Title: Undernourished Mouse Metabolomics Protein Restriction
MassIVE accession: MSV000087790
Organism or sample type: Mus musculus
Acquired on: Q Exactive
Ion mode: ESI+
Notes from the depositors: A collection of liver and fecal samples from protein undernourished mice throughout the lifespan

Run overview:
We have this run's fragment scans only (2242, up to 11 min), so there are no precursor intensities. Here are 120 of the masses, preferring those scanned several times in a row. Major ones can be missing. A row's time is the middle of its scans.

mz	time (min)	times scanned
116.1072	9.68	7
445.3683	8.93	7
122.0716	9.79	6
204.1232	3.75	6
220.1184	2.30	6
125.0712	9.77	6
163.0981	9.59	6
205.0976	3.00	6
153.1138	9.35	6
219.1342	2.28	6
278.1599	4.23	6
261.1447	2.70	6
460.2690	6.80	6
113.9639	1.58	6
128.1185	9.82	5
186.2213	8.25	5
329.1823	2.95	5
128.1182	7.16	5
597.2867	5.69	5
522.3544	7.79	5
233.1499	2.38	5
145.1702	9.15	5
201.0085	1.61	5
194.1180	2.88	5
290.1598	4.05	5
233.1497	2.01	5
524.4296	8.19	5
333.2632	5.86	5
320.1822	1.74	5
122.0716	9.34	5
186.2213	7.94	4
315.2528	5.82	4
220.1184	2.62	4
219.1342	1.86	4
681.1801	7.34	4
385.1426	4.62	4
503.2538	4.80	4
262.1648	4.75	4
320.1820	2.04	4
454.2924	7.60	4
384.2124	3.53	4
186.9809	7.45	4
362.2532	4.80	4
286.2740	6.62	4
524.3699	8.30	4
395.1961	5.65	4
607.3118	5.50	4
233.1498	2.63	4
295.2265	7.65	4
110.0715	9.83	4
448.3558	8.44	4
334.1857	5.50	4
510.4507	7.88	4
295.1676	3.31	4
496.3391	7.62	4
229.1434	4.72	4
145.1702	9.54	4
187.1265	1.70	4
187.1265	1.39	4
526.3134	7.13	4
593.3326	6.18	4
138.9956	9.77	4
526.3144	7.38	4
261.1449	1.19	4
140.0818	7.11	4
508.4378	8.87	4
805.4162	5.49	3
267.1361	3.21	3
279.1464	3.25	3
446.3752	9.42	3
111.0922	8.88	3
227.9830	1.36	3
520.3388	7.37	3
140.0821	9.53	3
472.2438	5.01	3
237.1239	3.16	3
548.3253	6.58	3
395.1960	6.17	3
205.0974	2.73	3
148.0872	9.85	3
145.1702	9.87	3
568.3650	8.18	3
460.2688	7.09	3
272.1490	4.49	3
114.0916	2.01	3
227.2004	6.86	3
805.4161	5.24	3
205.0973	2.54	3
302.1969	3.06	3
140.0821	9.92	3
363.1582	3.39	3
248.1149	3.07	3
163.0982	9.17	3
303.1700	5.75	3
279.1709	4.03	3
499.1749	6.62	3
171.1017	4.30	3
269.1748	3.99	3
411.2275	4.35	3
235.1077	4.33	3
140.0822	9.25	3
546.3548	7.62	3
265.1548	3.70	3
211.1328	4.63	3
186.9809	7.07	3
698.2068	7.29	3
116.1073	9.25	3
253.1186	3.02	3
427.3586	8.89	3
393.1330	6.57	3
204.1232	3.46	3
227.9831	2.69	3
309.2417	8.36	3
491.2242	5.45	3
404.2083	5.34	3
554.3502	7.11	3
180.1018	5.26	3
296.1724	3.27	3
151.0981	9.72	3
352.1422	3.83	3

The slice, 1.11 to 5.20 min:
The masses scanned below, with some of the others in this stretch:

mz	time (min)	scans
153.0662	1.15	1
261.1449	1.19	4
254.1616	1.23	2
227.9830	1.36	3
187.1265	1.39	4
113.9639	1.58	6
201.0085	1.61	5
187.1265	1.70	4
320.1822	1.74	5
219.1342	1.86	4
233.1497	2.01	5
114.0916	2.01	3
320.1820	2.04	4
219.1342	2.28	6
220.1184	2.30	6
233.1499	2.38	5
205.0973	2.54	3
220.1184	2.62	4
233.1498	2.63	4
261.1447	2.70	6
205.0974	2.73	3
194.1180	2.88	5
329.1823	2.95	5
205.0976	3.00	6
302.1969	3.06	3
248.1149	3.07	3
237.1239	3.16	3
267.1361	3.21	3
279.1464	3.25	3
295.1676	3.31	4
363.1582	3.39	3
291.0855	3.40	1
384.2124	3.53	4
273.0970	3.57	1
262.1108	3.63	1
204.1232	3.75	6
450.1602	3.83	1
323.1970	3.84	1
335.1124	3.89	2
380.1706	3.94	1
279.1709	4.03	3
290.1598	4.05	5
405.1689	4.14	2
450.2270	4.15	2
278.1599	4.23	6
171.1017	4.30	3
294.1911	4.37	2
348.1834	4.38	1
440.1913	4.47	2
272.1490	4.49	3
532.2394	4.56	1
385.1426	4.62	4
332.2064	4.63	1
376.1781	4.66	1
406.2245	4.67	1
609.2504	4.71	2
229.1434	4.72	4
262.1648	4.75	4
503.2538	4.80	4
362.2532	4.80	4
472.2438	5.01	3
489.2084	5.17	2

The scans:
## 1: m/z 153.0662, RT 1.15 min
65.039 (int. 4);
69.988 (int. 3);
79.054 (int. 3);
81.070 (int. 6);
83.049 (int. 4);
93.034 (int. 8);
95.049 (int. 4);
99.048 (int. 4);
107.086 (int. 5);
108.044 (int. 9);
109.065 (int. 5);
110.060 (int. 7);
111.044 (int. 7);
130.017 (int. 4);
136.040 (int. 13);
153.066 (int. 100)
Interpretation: Likely formula C7H8N2O2 ([M+H]+, ion C7H9N2O2+).
Peaks: 65.039: C5H5+ (C2H4N2O2 lost); 79.054: C6H7+ (CH2N2O2 lost); 81.070: C6H9+ (CN2O2 lost); 83.049: C5H7O+ (C2H2N2O lost); 93.034: C6H5O+ (CH4N2O lost); 95.049: C6H7O+ (CH2N2O lost); 108.044: C6H6NO+ (CH3NO lost); 110.060: C6H8NO+ (HNCO lost); 111.044: C6H7O2+ (CH2N2 lost); 136.040: C7H6NO2+ (NH3 lost); 153.066: C7H9N2O2+ precursor
Possible structures for C7H8N2O2 [M+H]+ (probability): 3-Hydroxyphenylurea, NC(=O)Nc1cccc(O)c1: 0.15; 1-(4-hydroxyphenyl)urea, NC(=O)Nc1ccc(O)cc1: 0.06; 1,4a,5,6-tetrahydrocyclopenta[d]pyrimidine-2,4-dione, O=C1NC(=O)C2CCC=C2N1: 0.03; other: 0.76

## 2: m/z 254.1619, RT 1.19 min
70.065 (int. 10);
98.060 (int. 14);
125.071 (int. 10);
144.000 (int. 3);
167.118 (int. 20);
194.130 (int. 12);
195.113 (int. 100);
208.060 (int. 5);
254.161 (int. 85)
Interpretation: [M+H]+ of C11H19N5O2; a weak lead is Verpacamide A, NC(N)=NCCCC1NC(=O)C2CCCN2C1=O or something close to it. Likely class: Carboxylic acids and derivatives.
Peaks: 70.065: C4H8N+ (C7H12N4O2 lost); 98.060: C5H8NO+ (C6H12N4O lost); 125.071: C6H9N2O+ (C5H11N3O lost); 167.118: C9H15N2O+ (C2H5N3O lost); 194.130: C10H16N3O+ (CH4N2O lost); 195.113: C10H15N2O2+ (CH5N3 lost); 254.161: C11H20N5O2+ precursor

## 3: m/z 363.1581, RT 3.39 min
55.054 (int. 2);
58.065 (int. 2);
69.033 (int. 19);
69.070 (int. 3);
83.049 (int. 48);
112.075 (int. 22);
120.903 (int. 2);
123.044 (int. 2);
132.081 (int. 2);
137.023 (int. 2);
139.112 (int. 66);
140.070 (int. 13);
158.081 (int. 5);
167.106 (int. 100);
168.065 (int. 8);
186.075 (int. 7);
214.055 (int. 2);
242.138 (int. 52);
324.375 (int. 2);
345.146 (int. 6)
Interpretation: Tentative formulas, best first: C15H27N2O6S+, score 0.41. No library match.

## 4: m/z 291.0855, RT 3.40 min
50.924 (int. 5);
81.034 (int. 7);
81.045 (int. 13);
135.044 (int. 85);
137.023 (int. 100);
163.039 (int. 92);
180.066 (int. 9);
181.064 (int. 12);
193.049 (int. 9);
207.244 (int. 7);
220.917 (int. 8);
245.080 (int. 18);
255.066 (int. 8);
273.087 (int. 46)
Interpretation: Likely formula C15H14O6 ([M+H]+, ion C15H15O6+).
Peaks: 81.034: C5H5O+; 135.044: C8H7O2+ (C7H8O4 lost); 137.023: C7H5O3+ (C8H10O3 lost); 163.039: C9H7O3+ (C6H8O3 lost); 181.064: C13H9O+ (C2H6O5 lost); 193.049: C10H9O4+ (C5H6O2 lost); 245.080: C14H13O4+ (CH2O2 lost); 255.066: C15H11O4+ (2 H2O lost)

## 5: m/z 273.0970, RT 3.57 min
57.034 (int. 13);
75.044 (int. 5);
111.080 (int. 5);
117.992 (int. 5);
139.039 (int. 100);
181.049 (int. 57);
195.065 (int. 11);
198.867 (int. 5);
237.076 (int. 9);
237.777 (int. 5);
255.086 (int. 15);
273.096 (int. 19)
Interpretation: Likely formula C12H16O7 ([M+H]+, ion C12H17O7+). Likely class: Glycerolipids.
Peaks: 57.034: C3H5O+; 75.044: C3H7O2+ (C9H10O5 lost); 111.080: C7H11O+ (C5H6O6 lost); 139.039: C7H7O3+ (C5H10O4 lost); 181.049: C9H9O4+ (C3H8O3 lost); 195.065: C10H11O4+ (C2H6O3 lost); 237.076: C12H13O5+ (2 H2O lost); 255.086: C12H15O6+ (H2O lost); 273.096: C12H17O7+ precursor

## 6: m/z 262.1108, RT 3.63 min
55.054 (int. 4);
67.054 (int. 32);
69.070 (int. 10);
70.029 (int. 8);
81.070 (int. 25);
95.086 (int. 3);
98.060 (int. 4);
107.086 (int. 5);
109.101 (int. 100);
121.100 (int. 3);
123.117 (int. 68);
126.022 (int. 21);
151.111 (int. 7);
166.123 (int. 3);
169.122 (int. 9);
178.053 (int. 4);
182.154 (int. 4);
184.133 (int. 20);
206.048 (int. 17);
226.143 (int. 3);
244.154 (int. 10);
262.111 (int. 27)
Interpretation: Composition C11H20NO4S+; not identified further.
Peaks: 67.054: C5H7+ (C6H13NO4S lost); 69.070: C5H9+ (C6H11NO4S lost); 70.029: C3H4NO+ (C8H16O3S lost); 81.070: C6H9+ (C5H11NO4S lost); 107.086: C8H11+ (C3H9NO4S lost); 109.101: C8H13+ (C3H7NO4S lost); 123.117: C9H15+ (C2H5NO4S lost); 126.022: C2H8NO3S+ (C9H12O lost); 151.111: C10H15O+ (CH5NO3S lost); 169.122: C10H17O2+ (CH3NO2S lost); 178.053: C6H12NO3S+ (C5H8O lost); 184.133: C10H18NO2+ (CH2O2S lost); 206.048: C7H12NO4S+ (C4H8 lost); 262.111: C11H20NO4S+ precursor

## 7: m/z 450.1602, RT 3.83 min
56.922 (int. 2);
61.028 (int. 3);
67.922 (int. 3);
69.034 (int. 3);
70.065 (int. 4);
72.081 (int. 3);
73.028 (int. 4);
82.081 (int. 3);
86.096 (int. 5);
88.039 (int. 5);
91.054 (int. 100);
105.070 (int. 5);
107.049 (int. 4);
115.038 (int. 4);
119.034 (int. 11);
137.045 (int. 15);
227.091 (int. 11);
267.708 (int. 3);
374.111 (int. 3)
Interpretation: Tentative formulas, best first: C18H28NO12+, score 0.67. Under C18H28NO12+: assigned ions: 227.091 C11H15O5+, 137.045 C4H9O5+, 119.034 C4H7O4+, 115.038 C5H7O3+, 105.070 C8H9+, 91.054 C7H7+, 73.028 C3H5O2+. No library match.

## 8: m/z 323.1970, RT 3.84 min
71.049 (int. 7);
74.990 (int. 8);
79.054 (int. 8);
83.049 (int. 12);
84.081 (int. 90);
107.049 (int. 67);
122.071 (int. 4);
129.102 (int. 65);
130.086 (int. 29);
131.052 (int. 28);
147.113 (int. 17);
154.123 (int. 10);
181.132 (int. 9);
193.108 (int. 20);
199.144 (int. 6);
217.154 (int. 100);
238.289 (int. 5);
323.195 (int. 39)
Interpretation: Likely formula C17H26N2O4 ([M+H]+, ion C17H27N2O4+). Likely class: Carboxylic acids and derivatives.
Peaks: 71.049: C4H7O+; 79.054: C6H7+; 83.049: C5H7O+; 84.081: C5H10N+; 107.049: C7H7O+; 129.102: C6H13N2O+ (C11H14O3 lost); 130.086: C6H12NO2+ (C11H15NO2 lost); 147.113: C6H15N2O2+ (C11H12O2 lost); 154.123: C9H16NO+ (C8H11NO3 lost); 181.132: C10H17N2O+ (C7H10O3 lost); 199.144: C10H19N2O2+ (C7H8O2 lost); 217.154: C10H21N2O3+ (C7H6O lost); 323.195: C17H27N2O4+ precursor
Possible structures for C17H26N2O4 [M+H]+ (probability): CCCC(=O)NC(CCCCNCc1ccccc1O)C(=O)O (in silico): 0.20; other: 0.80

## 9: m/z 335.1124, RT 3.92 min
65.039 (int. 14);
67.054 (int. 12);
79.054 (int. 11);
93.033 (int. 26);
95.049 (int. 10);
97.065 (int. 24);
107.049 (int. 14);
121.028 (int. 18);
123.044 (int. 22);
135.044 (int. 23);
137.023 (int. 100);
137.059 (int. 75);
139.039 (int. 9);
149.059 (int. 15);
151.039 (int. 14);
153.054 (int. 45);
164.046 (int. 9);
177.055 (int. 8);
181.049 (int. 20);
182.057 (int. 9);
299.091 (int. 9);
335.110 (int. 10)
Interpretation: Composition C17H19O7+; not identified further.
Peaks: 65.039: C5H5+; 67.054: C5H7+; 79.054: C6H7+; 93.033: C6H5O+; 95.049: C6H7O+; 97.065: C6H9O+; 107.049: C7H7O+; 121.028: C7H5O2+; 123.044: C7H7O2+; 135.044: C8H7O2+; 137.023: C7H5O3+ (C10H14O4 lost); 137.059: C8H9O2+ (C9H10O5 lost); 139.039: C7H7O3+ (C10H12O4 lost); 149.059: C9H9O2+ (C8H10O5 lost); 151.039: C8H7O3+ (C9H12O4 lost); 153.054: C8H9O3+ (C9H10O4 lost); 177.055: C10H9O3+ (C7H10O4 lost); 181.049: C9H9O4+ (C8H10O3 lost); 299.091: C17H15O5+ (2 H2O lost); 335.110: C17H19O7+ precursor

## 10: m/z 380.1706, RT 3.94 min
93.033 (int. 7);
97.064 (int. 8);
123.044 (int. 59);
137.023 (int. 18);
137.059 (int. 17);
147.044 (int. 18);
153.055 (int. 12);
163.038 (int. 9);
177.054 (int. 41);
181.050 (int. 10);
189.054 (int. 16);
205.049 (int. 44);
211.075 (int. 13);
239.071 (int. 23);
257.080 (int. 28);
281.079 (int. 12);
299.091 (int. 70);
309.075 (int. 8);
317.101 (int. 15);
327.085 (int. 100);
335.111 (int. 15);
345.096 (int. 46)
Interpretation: Composition C19H26NO7+; not identified further. A better scan would help confirm this.
Peaks: 93.033: C6H5O+; 97.064: C6H9O+; 123.044: C7H7O2+; 137.023: C7H5O3+; 137.059: C8H9O2+; 147.044: C9H7O2+; 153.055: C8H9O3+; 163.038: C9H7O3+; 177.054: C10H9O3+; 181.050: C9H9O4+ (C10H17NO3 lost); 189.054: C11H9O3+ (C8H17NO4 lost); 205.049: C11H9O4+ (C8H17NO3 lost); 281.079: C17H13O4+; 299.091: C17H15O5+; 317.101: C17H17O6+; 335.111: C17H19O7+ (C2H7N lost)

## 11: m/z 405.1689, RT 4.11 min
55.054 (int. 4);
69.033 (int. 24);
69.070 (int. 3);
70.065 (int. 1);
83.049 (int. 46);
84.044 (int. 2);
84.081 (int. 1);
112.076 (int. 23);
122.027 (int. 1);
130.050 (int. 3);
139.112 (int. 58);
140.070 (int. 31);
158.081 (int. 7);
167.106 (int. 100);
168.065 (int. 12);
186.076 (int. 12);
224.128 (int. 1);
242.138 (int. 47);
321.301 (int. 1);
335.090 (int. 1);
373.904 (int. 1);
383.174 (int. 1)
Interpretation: Ion formula probably C17H29N2O7S+. Another ion of the same compound would help confirm this.
Peaks: 69.033: C4H5O+; 83.049: C5H7O+; 112.076: C6H10NO+; 139.112: C9H15O+; 140.070: C7H10NO2+; 158.081: C7H12NO3+; 167.106: C10H15O2+; 168.065: C8H10NO3+; 186.076: C8H12NO4+; 242.138: C12H20NO4+ (C5H9NO3S lost)

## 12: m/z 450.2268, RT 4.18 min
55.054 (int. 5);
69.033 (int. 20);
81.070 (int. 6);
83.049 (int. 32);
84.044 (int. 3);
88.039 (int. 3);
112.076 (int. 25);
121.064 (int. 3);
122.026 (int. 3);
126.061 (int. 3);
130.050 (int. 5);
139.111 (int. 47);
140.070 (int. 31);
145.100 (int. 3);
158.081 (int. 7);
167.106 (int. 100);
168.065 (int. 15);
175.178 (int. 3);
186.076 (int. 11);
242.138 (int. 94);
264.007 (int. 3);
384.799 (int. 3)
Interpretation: Low-mass fragments fit 130.050 C5H8NO3+, 81.070 C6H9+, 55.054 C4H7+. Tentative formulas, best first: C27H32NO5+, score 0.49. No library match.

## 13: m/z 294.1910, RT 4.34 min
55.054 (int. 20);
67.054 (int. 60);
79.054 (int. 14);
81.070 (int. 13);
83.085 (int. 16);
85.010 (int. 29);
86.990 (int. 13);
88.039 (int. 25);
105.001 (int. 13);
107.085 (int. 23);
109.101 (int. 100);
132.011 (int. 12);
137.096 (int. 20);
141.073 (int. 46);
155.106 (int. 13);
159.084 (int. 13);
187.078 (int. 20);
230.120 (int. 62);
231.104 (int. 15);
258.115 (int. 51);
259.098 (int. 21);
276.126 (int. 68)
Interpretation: Composition C13H28NO6+; not identified further. A better scan would help confirm this. Some main peaks are unassigned, so the spectrum may be mixed.

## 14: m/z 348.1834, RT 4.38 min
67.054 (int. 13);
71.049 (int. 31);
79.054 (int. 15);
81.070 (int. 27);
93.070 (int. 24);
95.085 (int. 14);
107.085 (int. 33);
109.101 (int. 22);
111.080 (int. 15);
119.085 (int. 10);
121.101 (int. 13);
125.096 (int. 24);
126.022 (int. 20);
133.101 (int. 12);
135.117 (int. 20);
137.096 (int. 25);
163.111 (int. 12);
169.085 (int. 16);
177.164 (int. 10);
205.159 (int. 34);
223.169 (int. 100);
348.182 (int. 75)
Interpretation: Likely formula C16H29NO5S ([M+H]+, ion C16H30NO5S+).
Peaks: 67.054: C5H7+; 71.049: C4H7O+; 79.054: C6H7+; 81.070: C6H9+; 93.070: C7H9+; 95.085: C7H11+; 107.085: C8H11+; 109.101: C8H13+; 111.080: C7H11O+; 119.085: C9H11+; 121.101: C9H13+; 125.096: C8H13O+; 126.022: C2H8NO3S+; 133.101: C10H13+; 135.117: C10H15+; 137.096: C9H13O+; 163.111: C11H15O+; 169.085: C9H13O3+ (C7H17NO2S lost); 177.164: C13H21+ (C3H9NO5S lost); 205.159: C14H21O+; 223.169: C14H23O2+ (C2H7NO3S lost); 348.182: C16H30NO5S+ precursor

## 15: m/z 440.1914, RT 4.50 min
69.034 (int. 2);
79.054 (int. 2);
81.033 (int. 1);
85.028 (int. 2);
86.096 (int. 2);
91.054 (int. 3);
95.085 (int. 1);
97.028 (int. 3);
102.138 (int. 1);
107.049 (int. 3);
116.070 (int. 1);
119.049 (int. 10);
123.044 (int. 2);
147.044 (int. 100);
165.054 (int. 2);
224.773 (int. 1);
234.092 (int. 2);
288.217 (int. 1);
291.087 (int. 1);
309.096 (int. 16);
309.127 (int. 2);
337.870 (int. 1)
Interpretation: Ion formula probably C21H30NO9+.
Peaks: 119.049: C8H7O+; 147.044: C9H7O2+; 309.096: C15H17O7+ (C6H13NO2 lost)
Possible structures for C21H26O9 [M+NH4]+ (probability): O=C(C=Cc1ccc(O)cc1)OC1C(OC2CC=CCC2O)OC(CO)C(O)C1O: 0.10; other: 0.90

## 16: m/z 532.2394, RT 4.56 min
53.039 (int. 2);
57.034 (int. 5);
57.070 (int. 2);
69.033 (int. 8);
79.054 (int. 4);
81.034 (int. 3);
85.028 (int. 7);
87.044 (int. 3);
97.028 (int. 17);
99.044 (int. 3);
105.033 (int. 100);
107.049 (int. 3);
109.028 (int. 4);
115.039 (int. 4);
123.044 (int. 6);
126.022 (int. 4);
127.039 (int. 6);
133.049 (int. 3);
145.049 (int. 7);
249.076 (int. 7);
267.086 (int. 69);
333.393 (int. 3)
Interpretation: Likely formula C24H34O12 ([M+NH4]+, ion C24H38NO12+).
Peaks: 57.034: C3H5O+; 69.033: C4H5O+; 79.054: C6H7+; 85.028: C4H5O2+; 97.028: C5H5O2+; 105.033: C7H5O+; 109.028: C6H5O2+; 115.039: C5H7O3+; 123.044: C7H7O2+; 127.039: C6H7O3+; 145.049: C6H9O4+; 249.076: C13H13O5+; 267.086: C13H15O6+

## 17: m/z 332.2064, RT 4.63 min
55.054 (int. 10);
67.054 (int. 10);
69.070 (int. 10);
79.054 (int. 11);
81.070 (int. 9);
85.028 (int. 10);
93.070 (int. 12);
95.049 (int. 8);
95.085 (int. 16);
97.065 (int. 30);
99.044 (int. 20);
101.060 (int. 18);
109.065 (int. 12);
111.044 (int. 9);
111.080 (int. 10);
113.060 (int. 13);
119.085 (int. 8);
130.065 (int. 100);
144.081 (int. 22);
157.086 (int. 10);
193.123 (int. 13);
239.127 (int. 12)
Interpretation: Tentative formulas, best first: C16H30NO6+, score 0.72. Under C16H30NO6+: assigned ions: 239.127 C13H19O4+, 157.086 C8H13O3+, 119.085 C9H11+, 113.060 C6H9O2+, 111.080 C7H11O+, 111.044 C6H7O2+, 109.065 C7H9O+, 101.060 C5H9O2+, 99.044 C5H7O2+, 97.065 C6H9O+, 95.085 C7H11+, 95.049 C6H7O+, 93.070 C7H9+, 85.028 C4H5O2+, 81.070 C6H9+, 79.054 C6H7+, 69.070 C5H9+, 67.054 C5H7+, 55.054 C4H7+. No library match.

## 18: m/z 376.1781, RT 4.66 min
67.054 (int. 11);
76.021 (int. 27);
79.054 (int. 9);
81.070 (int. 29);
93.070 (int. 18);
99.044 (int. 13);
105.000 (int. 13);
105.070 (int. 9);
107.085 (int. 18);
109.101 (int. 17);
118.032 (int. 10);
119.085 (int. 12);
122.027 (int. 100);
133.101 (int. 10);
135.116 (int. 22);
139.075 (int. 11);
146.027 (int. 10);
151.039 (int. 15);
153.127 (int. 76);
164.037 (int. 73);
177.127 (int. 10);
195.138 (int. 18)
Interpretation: Likely formula C17H29NO6S ([M+H]+, ion C17H30NO6S+). Likely class: Carboxylic acids and derivatives.
Peaks: 67.054: C5H7+; 76.021: C2H6NS+; 79.054: C6H7+; 81.070: C6H9+; 93.070: C7H9+; 99.044: C5H7O2+; 105.000: C3H5O2S+; 105.070: C8H9+; 107.085: C8H11+; 109.101: C8H13+; 118.032: C4H8NOS+; 119.085: C9H11+; 122.027: C3H8NO2S+; 133.101: C10H13+; 135.116: C10H15+; 139.075: C8H11O2+; 146.027: C5H8NO2S+; 151.039: C8H7O3+; 153.127: C10H17O+; 164.037: C5H10NO3S+; 177.127: C12H17O+ (C5H13NO5S lost); 195.138: C12H19O2+ (C5H11NO4S lost)

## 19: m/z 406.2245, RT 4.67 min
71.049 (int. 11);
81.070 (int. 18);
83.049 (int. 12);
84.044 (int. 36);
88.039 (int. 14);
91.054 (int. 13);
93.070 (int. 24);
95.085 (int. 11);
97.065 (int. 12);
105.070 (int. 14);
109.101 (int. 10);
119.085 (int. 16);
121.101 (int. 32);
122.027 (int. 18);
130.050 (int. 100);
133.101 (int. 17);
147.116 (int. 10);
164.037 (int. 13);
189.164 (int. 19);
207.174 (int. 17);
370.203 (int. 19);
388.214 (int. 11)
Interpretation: Losses from the precursor: H2O to 388.214, 2 H2O to 370.203. Tentative formulas, best first: C22H32NO6+, score 0.51; C19H36NO6S+, score 0.10. Top candidate: [M+H]+ of C22H31NO6. Under C22H32NO6+: fragments: 388.214 C22H30NO5+, 370.203 C22H28NO4+, 207.174 C14H23O+, 189.164 C14H21+, 147.116 C11H15+, 133.101 C10H13+, 130.050 C5H8NO3+, 121.101 C9H13+, 119.085 C9H11+, 109.101 C8H13+, 105.070 C8H9+, 97.065 C6H9O+, 95.085 C7H11+, 93.070 C7H9+, 91.054 C7H7+, 88.039 C3H6NO2+, 84.044 C4H6NO+, 83.049 C5H7O+, 81.070 C6H9+, 71.049 C4H7O+. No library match.

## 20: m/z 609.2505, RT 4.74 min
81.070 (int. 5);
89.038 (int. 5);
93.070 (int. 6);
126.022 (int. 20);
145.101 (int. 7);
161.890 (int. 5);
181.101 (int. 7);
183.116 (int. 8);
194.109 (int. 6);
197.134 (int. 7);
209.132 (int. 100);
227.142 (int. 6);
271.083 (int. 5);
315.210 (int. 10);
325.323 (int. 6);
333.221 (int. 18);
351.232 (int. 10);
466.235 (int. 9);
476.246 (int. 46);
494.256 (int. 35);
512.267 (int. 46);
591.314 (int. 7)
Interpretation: Ion formula probably C26H45N2O10S2+. Likely class: Steroids and steroid derivatives.
Peaks: 81.070: C6H9+; 89.038: C7H5+; 93.070: C7H9+; 126.022: C2H8NO3S+; 145.101: C11H13+; 183.116: C14H15+; 227.142: C16H19O+; 512.267: C26H42NO7S+ (H3NO3S lost)
Possible structures for C26H41NO10S2 [M+NH4]+ (probability): CC(CCC(=O)NCCS(=O)(=O)O)C1CCC2C3C(=O)CC4CC(=O)CCC4(C)C3CC(OS(=O)(=O)O)C12C (in silico): 0.11; CC(CCC(=O)NCCS(=O)(=O)O)C1CCC2C3C(OS(=O)(=O)O)CC4=CC(=O)CCC4(C)C3CC(O)C12C (in silico): 0.04; other: 0.85

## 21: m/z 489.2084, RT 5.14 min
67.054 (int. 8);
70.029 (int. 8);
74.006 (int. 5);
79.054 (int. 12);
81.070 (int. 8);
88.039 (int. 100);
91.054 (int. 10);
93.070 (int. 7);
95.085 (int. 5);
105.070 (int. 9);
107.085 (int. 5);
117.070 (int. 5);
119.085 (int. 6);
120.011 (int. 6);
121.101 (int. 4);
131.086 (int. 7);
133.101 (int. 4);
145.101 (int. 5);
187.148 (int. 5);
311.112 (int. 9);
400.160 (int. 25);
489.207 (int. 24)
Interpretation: Low-mass fragments fit 145.101 C11H13+, 131.086 C10H11+, 119.085 C9H11+, 117.070 C9H9+, 107.085 C8H11+, 105.070 C8H9+, 93.070 C7H9+, 91.054 C7H7+, 88.039 C3H6NO2+, 81.070 C6H9+, 79.054 C6H7+, 70.029 C3H4NO+, 67.054 C5H7+. Tentative formulas, best first: C21H33N2O11+, score 0.27. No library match.

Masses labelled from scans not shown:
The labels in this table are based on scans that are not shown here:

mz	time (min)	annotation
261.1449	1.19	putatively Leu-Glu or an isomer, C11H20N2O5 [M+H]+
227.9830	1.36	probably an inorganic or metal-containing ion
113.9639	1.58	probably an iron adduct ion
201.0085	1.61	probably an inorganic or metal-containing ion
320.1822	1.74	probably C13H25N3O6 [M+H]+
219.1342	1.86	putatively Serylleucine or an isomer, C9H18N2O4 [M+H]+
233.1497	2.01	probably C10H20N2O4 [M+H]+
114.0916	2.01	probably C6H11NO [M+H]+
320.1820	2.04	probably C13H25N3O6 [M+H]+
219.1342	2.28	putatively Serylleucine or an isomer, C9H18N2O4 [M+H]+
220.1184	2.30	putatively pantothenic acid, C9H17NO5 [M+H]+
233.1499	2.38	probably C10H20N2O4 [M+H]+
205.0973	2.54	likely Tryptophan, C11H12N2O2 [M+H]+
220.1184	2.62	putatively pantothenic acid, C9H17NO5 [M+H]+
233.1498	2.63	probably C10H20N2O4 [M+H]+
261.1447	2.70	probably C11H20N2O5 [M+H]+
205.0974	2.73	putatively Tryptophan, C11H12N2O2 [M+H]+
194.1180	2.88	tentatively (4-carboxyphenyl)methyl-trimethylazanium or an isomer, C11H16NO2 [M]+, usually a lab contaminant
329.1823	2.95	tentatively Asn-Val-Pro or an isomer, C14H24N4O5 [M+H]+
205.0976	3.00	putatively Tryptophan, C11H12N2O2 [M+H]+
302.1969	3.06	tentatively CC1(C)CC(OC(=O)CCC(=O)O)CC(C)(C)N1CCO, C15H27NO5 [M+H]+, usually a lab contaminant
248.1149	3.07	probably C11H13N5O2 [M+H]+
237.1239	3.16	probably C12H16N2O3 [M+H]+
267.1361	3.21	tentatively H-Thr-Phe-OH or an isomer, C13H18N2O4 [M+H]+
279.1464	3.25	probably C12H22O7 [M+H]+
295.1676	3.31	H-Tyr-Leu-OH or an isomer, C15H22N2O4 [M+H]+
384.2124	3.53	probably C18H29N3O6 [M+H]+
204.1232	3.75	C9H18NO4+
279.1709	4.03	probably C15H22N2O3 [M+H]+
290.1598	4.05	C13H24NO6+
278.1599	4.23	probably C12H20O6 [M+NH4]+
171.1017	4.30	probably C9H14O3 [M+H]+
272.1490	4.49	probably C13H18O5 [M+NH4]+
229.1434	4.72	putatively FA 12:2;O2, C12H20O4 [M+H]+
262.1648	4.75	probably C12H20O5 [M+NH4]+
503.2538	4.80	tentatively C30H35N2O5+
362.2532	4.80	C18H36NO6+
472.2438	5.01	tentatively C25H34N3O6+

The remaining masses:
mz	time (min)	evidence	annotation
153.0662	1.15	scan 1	probably C7H8N2O2 [M+H]+
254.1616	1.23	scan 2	tentatively Verpacamide A or an isomer, C11H19N5O2 [M+H]+
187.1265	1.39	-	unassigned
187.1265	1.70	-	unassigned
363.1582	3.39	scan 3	unassigned
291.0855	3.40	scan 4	probably C15H14O6 [M+H]+
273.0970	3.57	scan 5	probably C12H16O7 [M+H]+
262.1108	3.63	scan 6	C11H20NO4S+
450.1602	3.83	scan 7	unassigned
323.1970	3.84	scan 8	probably C17H26N2O4 [M+H]+
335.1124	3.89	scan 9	C17H19O7+
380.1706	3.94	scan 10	probably C19H26NO7+
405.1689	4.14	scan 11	tentatively C17H29N2O7S+
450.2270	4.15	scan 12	unassigned
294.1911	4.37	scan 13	probably C13H28NO6+ (the spectrum may be mixed)
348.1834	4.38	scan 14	probably C16H29NO5S [M+H]+
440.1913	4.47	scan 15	tentatively C21H30NO9+
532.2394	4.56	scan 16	probably C24H34O12 [M+NH4]+
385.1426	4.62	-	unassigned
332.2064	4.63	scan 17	unassigned
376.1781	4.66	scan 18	probably C17H29NO6S [M+H]+
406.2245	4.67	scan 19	unassigned
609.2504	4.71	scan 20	tentatively C26H45N2O10S2+
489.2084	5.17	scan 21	unassigned